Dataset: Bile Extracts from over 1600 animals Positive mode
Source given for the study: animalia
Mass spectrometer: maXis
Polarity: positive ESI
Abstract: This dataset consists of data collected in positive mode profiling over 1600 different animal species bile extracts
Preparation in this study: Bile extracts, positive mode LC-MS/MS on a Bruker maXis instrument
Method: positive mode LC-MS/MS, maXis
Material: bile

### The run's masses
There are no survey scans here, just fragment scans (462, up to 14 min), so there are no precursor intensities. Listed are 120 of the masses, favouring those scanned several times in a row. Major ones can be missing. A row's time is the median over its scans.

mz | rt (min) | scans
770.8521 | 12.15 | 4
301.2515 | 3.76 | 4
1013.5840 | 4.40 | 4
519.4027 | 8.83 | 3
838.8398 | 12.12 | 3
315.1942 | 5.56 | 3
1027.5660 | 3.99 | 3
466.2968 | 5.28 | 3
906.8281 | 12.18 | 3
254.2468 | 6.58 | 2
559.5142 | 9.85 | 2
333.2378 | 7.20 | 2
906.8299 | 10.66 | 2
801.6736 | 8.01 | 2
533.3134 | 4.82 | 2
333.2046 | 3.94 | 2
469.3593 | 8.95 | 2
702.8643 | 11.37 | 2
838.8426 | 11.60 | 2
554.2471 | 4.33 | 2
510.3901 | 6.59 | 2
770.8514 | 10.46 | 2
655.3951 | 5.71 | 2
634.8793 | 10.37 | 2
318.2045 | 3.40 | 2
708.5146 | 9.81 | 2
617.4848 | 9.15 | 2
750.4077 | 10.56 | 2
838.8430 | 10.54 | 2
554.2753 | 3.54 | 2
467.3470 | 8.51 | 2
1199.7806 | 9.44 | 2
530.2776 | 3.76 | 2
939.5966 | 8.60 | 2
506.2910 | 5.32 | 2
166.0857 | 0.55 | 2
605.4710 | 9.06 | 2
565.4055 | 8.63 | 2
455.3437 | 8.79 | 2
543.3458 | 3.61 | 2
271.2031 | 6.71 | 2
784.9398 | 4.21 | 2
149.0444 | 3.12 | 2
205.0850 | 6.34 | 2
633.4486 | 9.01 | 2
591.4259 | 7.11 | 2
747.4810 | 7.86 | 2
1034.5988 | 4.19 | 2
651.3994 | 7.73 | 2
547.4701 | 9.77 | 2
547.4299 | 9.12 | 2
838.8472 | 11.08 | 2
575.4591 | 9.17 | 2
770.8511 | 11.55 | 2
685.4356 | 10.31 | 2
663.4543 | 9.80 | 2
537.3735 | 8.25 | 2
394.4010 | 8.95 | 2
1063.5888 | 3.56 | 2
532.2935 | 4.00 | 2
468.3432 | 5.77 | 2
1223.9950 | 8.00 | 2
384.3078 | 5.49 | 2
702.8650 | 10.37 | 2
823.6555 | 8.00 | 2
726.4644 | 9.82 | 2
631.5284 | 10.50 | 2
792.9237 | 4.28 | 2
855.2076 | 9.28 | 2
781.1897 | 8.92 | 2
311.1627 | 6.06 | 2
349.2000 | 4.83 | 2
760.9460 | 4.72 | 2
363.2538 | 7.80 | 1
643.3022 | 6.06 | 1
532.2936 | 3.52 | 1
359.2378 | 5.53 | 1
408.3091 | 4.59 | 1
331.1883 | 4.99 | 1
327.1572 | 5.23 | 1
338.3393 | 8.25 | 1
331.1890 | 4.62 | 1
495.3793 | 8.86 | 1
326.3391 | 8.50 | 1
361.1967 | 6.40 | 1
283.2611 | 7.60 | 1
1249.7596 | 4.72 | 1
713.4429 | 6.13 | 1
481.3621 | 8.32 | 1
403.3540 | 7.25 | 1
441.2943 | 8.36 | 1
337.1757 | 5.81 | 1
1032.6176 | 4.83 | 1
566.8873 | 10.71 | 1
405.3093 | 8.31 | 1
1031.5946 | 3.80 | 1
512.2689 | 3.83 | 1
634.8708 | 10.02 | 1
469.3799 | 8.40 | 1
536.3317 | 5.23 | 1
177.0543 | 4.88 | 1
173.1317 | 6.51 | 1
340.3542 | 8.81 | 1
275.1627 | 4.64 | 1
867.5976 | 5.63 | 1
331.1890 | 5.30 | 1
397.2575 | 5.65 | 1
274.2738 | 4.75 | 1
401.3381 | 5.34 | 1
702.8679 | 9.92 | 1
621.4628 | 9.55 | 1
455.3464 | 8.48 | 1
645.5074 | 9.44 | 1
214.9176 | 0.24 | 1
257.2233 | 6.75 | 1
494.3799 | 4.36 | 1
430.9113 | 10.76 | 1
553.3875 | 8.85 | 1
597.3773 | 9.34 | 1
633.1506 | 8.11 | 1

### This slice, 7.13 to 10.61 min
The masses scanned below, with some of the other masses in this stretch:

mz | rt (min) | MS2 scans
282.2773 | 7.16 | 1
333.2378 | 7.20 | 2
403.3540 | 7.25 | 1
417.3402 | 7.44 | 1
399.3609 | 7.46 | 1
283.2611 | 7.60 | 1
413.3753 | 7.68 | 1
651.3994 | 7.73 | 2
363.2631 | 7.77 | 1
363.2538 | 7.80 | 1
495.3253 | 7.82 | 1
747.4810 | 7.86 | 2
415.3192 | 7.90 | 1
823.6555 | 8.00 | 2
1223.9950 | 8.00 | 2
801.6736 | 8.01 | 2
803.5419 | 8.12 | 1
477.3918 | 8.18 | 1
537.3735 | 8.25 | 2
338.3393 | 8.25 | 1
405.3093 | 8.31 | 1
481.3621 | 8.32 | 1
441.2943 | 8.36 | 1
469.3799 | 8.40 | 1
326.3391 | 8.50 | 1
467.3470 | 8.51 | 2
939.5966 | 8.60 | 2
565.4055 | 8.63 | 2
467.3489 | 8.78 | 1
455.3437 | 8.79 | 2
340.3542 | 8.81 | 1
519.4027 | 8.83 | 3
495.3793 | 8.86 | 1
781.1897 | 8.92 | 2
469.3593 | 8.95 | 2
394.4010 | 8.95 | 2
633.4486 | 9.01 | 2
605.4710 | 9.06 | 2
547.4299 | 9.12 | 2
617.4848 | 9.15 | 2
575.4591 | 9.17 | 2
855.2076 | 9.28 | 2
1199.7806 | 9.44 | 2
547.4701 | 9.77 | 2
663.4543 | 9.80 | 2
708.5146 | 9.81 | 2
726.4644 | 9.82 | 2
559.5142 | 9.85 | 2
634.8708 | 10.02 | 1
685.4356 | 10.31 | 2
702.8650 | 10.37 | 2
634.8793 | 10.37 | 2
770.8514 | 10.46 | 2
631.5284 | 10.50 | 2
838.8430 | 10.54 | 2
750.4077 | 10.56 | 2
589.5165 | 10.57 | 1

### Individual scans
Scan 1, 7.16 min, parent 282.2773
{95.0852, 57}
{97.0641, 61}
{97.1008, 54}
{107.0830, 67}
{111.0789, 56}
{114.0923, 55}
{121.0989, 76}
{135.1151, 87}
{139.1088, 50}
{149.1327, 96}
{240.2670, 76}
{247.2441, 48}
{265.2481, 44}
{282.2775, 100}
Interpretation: Composition C18H36NO+; not identified further. Likely class: Fatty Acyls.
Peaks: 282.2775: C18H36NO+ (precursor); 247.2441: C18H31+ loss of H2O + NH3; 240.2670: C16H34N+ loss of C2H2O; 149.1327: C11H17+; 135.1151: C10H15+; 114.0923: C6H12NO+ loss of C12H24; 111.0789: C7H11O+ loss of C11H25N; 97.1008: C7H13+ loss of C11H23NO; 97.0641: C6H9O+ loss of C12H27N; 95.0852: C7H11+ loss of C11H25NO

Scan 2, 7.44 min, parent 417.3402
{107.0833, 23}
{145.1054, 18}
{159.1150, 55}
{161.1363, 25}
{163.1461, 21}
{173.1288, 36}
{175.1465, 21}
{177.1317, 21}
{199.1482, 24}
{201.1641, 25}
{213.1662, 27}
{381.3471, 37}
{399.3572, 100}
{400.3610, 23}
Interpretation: Composition C27H45O3+; not identified further. This scan alone may not settle the call. Much of the strong signal is not assigned to this ion.

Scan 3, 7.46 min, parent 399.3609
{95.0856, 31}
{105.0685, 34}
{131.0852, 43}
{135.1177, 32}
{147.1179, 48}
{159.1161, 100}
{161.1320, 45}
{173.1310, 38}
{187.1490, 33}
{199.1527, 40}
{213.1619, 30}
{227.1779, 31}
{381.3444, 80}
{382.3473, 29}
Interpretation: Composition C28H47O+; not identified further.
Peaks: 227.1779: C17H23+ loss of C11H24O; 213.1619: C16H21+ loss of C12H26O; 187.1490: C14H19+; 173.1310: C13H17+; 161.1320: C12H17+; 159.1161: C12H15+; 147.1179: C11H15+; 135.1177: C10H15+; 131.0852: C10H11+; 105.0685: C8H9+; 95.0856: C7H11+

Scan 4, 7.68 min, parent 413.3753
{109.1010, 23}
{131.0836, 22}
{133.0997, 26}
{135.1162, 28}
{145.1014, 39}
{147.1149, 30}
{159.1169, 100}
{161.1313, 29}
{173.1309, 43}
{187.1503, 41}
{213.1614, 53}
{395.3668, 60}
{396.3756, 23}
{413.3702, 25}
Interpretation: Composition C29H49O+; not identified further. Likely class: Steroids and steroid derivatives.
Peaks: 395.3668: C29H47+ loss of H2O; 213.1614: C16H21+; 173.1309: C13H17+; 161.1313: C12H17+; 159.1169: C12H15+; 147.1149: C11H15+; 145.1014: C11H13+; 135.1162: C10H15+; 133.0997: C10H13+; 131.0836: C10H11+; 109.1010: C8H13+

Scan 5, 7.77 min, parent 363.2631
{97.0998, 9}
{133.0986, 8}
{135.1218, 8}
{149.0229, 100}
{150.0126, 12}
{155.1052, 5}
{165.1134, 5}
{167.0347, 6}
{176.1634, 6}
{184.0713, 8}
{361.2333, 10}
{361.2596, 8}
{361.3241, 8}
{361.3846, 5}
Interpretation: Low-mass fragments fit 97.0998 C7H13+. Candidate ion formulas, none certain: C21H35N2O3+, score 0.25.

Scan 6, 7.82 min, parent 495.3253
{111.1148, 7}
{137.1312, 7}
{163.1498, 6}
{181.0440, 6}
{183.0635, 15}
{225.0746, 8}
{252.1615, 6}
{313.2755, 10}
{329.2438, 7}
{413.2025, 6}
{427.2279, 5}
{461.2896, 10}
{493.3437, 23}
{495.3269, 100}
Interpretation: Low-mass fragments fit 163.1498 C12H19+, 111.1148 C8H15+.

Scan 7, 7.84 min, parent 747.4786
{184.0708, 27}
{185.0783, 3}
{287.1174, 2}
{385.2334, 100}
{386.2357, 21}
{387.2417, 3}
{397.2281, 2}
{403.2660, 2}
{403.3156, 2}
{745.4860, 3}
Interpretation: Composition C44H68NaO8+; not identified further. Likely class: Benzene and substituted derivatives.

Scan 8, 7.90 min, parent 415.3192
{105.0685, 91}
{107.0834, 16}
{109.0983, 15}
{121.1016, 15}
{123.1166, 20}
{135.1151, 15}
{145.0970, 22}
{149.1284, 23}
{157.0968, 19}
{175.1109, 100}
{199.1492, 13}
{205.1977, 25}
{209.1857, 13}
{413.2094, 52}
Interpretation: Ion formula probably C27H43O3+.
Structure candidates, most likely first: 0.40 3beta-hydroxycholest-5-en-7-one-26-al, CC(C=O)CCCC(C)C1CCC2C3C(=O)C=C4CC(O)CCC4(C)C3CCC12C as [M+H]+; 0.07 trihydroxycholestanoic acid, CC(CCCC(C)C1CCC2C3C(O)CC4CC(O)CCC4(C)C3CC(O)C12C)C(=O)O as [M+H-2H2O]+; 0.05 C=C(C)C(O)CCC(C)C1CCC2C3C(=O)C=C4CC(O)CCC4(C)C3CCC12C as [M+H]+; 0.48 none of these
Peaks: 199.1492: C15H19+; 175.1109: C12H15O+; 135.1151: C10H15+; 123.1166: C9H15+; 121.1016: C9H13+; 105.0685: C8H9+

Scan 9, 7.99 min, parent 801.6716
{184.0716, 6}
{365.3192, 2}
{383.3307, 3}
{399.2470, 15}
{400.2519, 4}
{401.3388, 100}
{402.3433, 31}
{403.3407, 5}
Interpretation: Composition C54H89O4+; not identified further. Likely class: Steroids and steroid derivatives.
Peaks: 401.3388: C27H45O2+

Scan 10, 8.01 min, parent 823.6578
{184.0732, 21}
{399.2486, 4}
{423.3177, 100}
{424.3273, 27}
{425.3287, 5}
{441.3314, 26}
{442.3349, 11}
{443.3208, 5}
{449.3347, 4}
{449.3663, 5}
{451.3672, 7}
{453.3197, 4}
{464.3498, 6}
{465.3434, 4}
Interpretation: Composition C54H88NaO4+; not identified further.
Peaks: 449.3663: C28H49O4+; 449.3347: C29H46NaO2+; 423.3177: C27H44NaO2+

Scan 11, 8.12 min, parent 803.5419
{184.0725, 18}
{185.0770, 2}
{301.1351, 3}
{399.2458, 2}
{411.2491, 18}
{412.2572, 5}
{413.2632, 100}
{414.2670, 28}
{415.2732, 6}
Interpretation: Composition C48H76NaO8+; not identified further. Likely class: Steroids and steroid derivatives.

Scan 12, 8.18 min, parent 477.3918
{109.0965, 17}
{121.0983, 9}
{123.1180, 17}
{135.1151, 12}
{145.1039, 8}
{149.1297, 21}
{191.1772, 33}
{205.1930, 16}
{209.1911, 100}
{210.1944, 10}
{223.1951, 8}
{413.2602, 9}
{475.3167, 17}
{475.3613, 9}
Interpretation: Ion formula probably C30H53O4+.
Peaks: 209.1911: C14H25O+; 205.1930: C15H25+; 191.1772: C14H23+; 135.1151: C10H15+; 123.1180: C9H15+

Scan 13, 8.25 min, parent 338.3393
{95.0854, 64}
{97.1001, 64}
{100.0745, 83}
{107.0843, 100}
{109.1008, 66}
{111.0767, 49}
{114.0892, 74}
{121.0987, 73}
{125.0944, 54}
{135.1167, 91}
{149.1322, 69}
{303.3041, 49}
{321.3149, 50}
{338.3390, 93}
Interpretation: C22H43NO, [M+H]+: FA 22:1 amide or an isomer (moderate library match).
Peaks: 338.3390: C22H44NO+ (precursor); 321.3149: C22H41O+ loss of NH3; 303.3041: C22H39+ loss of H2O + NH3; 149.1322: C11H17+; 135.1167: C10H15+; 125.0944: C8H13O+; 109.1008: C8H13+; 107.0843: C8H11+; 100.0745: C5H10NO+; 97.1001: C7H13+; 95.0854: C7H11+

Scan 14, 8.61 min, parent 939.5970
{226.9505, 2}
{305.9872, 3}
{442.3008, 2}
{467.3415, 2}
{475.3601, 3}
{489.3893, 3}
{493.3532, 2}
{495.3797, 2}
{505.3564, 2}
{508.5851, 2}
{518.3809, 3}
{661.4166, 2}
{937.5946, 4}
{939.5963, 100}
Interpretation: Ion formula probably C51H88O13P+. This scan alone may not settle the call.

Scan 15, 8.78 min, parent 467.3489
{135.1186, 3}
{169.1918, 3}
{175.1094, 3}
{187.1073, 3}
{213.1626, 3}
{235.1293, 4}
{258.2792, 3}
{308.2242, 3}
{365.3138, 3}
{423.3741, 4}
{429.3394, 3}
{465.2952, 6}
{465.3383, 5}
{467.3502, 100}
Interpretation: Ion formula probably C26H47N2O5+. Another ion of the same compound would help confirm this.

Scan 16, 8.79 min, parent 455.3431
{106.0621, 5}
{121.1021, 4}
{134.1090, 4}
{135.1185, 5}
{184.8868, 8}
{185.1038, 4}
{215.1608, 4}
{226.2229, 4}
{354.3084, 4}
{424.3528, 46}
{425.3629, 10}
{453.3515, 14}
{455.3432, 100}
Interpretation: Low-mass fragments fit 135.1185 C10H15+, 121.1021 C9H13+.

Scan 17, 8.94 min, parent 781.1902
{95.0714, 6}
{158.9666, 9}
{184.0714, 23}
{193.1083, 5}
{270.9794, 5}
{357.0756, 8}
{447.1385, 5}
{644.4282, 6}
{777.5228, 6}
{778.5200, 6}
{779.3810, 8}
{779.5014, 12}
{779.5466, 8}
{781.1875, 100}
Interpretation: Likely siloxane background ion. This scan alone may not settle the call.

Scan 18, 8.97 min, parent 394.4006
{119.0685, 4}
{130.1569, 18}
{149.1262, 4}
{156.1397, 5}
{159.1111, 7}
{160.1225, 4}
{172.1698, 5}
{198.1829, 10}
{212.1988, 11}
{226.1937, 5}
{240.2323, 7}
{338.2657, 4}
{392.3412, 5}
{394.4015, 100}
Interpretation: Ion formula probably C26H52NO+. This scan alone may not settle the call.

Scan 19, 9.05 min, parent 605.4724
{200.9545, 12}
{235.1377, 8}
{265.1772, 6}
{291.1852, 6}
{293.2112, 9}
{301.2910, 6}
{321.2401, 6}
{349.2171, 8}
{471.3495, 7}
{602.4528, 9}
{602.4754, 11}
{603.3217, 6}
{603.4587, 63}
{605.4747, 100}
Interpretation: Ion formula probably C37H65O6+. This scan alone may not settle the call.

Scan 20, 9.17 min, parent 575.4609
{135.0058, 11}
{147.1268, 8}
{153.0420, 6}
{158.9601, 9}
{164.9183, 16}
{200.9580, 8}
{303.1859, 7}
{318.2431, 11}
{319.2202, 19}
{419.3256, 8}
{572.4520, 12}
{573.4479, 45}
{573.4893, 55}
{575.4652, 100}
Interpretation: Ion formula probably C36H63O5+. This scan alone may not settle the call.

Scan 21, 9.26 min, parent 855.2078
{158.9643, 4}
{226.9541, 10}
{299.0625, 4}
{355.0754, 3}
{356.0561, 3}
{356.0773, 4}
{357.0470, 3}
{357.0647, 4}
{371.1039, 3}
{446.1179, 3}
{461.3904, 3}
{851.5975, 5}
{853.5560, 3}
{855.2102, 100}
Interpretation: Ion formula probably C42H40NaO18+. This scan alone may not settle the call.

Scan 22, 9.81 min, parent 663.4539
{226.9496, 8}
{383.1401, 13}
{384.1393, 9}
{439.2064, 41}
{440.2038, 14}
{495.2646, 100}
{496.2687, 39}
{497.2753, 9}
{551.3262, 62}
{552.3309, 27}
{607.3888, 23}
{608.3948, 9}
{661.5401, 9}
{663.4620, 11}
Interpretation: [M+H]+ of Tris(2,4-di-tert-butylphenyl)phosphate (C42H63O4P); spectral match. CC(C)(C)c1cc(C(C)(C)C)ccc1OP(=O)(Oc1ccc(C(C)(C)C)cc1C(C)(C)C)Oc1ccc(C(C)(C)C)cc1C(C)(C)C No standard was run, so an isomer is possible. Belongs to Organic acids and derivatives / Organic phosphoric acids and derivatives.
Peaks: 607.3888: C38H56O4P+ loss of C4H8; 551.3262: C34H48O4P+ loss of C8H16; 497.2753: C30H42O4P+ loss of C12H22; 495.2646: C30H40O4P+ loss of C12H24; 439.2064: C26H32O4P+; 383.1401: C22H24O4P+

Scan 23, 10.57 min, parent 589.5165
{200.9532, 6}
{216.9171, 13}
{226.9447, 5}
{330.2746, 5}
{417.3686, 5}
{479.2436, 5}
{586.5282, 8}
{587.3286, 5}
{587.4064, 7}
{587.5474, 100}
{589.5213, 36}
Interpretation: Likely inorganic or metal-containing ion.

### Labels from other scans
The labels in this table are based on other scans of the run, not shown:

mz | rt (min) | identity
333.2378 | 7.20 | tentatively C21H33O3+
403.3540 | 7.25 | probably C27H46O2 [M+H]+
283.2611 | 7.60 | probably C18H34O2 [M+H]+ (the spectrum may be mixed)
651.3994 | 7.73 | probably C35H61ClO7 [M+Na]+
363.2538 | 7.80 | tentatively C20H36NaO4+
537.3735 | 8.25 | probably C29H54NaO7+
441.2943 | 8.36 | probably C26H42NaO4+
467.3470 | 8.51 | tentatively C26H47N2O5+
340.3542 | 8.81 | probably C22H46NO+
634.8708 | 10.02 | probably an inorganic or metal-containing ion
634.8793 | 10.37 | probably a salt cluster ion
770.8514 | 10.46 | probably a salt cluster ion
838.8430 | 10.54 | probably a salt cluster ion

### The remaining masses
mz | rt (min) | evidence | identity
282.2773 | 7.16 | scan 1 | C18H36NO+
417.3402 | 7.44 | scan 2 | probably C27H45O3+ (the spectrum may be mixed)
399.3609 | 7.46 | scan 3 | C28H47O+
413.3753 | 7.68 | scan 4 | C29H49O+
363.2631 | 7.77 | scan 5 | not assigned
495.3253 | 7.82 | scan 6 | not assigned
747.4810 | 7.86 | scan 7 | C44H68NaO8+
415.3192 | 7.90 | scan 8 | tentatively C27H43O3+
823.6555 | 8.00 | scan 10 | C54H88NaO4+
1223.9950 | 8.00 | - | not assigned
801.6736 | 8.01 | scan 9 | C54H89O4+
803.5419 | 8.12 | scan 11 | C48H76NaO8+
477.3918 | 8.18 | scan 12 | tentatively C30H53O4+
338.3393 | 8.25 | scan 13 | tentatively FA 22:1 amide or an isomer, C22H43NO [M+H]+, usually a lab contaminant
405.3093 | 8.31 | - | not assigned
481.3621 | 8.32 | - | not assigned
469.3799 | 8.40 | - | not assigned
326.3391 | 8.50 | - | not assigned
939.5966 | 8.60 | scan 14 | tentatively C51H88O13P+
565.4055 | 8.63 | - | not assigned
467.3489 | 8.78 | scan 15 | tentatively C26H47N2O5+
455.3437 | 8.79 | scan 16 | not assigned
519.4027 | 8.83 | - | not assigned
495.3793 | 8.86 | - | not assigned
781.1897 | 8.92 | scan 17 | probably a siloxane background ion
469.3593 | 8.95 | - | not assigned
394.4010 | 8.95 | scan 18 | tentatively C26H52NO+
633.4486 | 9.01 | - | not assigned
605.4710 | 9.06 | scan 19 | tentatively C37H65O6+
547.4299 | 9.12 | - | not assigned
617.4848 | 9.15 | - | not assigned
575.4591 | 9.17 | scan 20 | tentatively C36H63O5+
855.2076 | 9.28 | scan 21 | tentatively C42H40NaO18+
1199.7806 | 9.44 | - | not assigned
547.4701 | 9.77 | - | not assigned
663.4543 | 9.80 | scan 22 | putatively Tris(2,4-di-tert-butylphenyl)phosphate, C42H63O4P [M+H]+, usually a lab contaminant
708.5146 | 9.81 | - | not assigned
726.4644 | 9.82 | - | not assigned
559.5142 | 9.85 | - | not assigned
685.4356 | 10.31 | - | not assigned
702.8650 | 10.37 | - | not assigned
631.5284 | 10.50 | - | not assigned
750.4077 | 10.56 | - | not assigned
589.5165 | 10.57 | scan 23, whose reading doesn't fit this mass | not assigned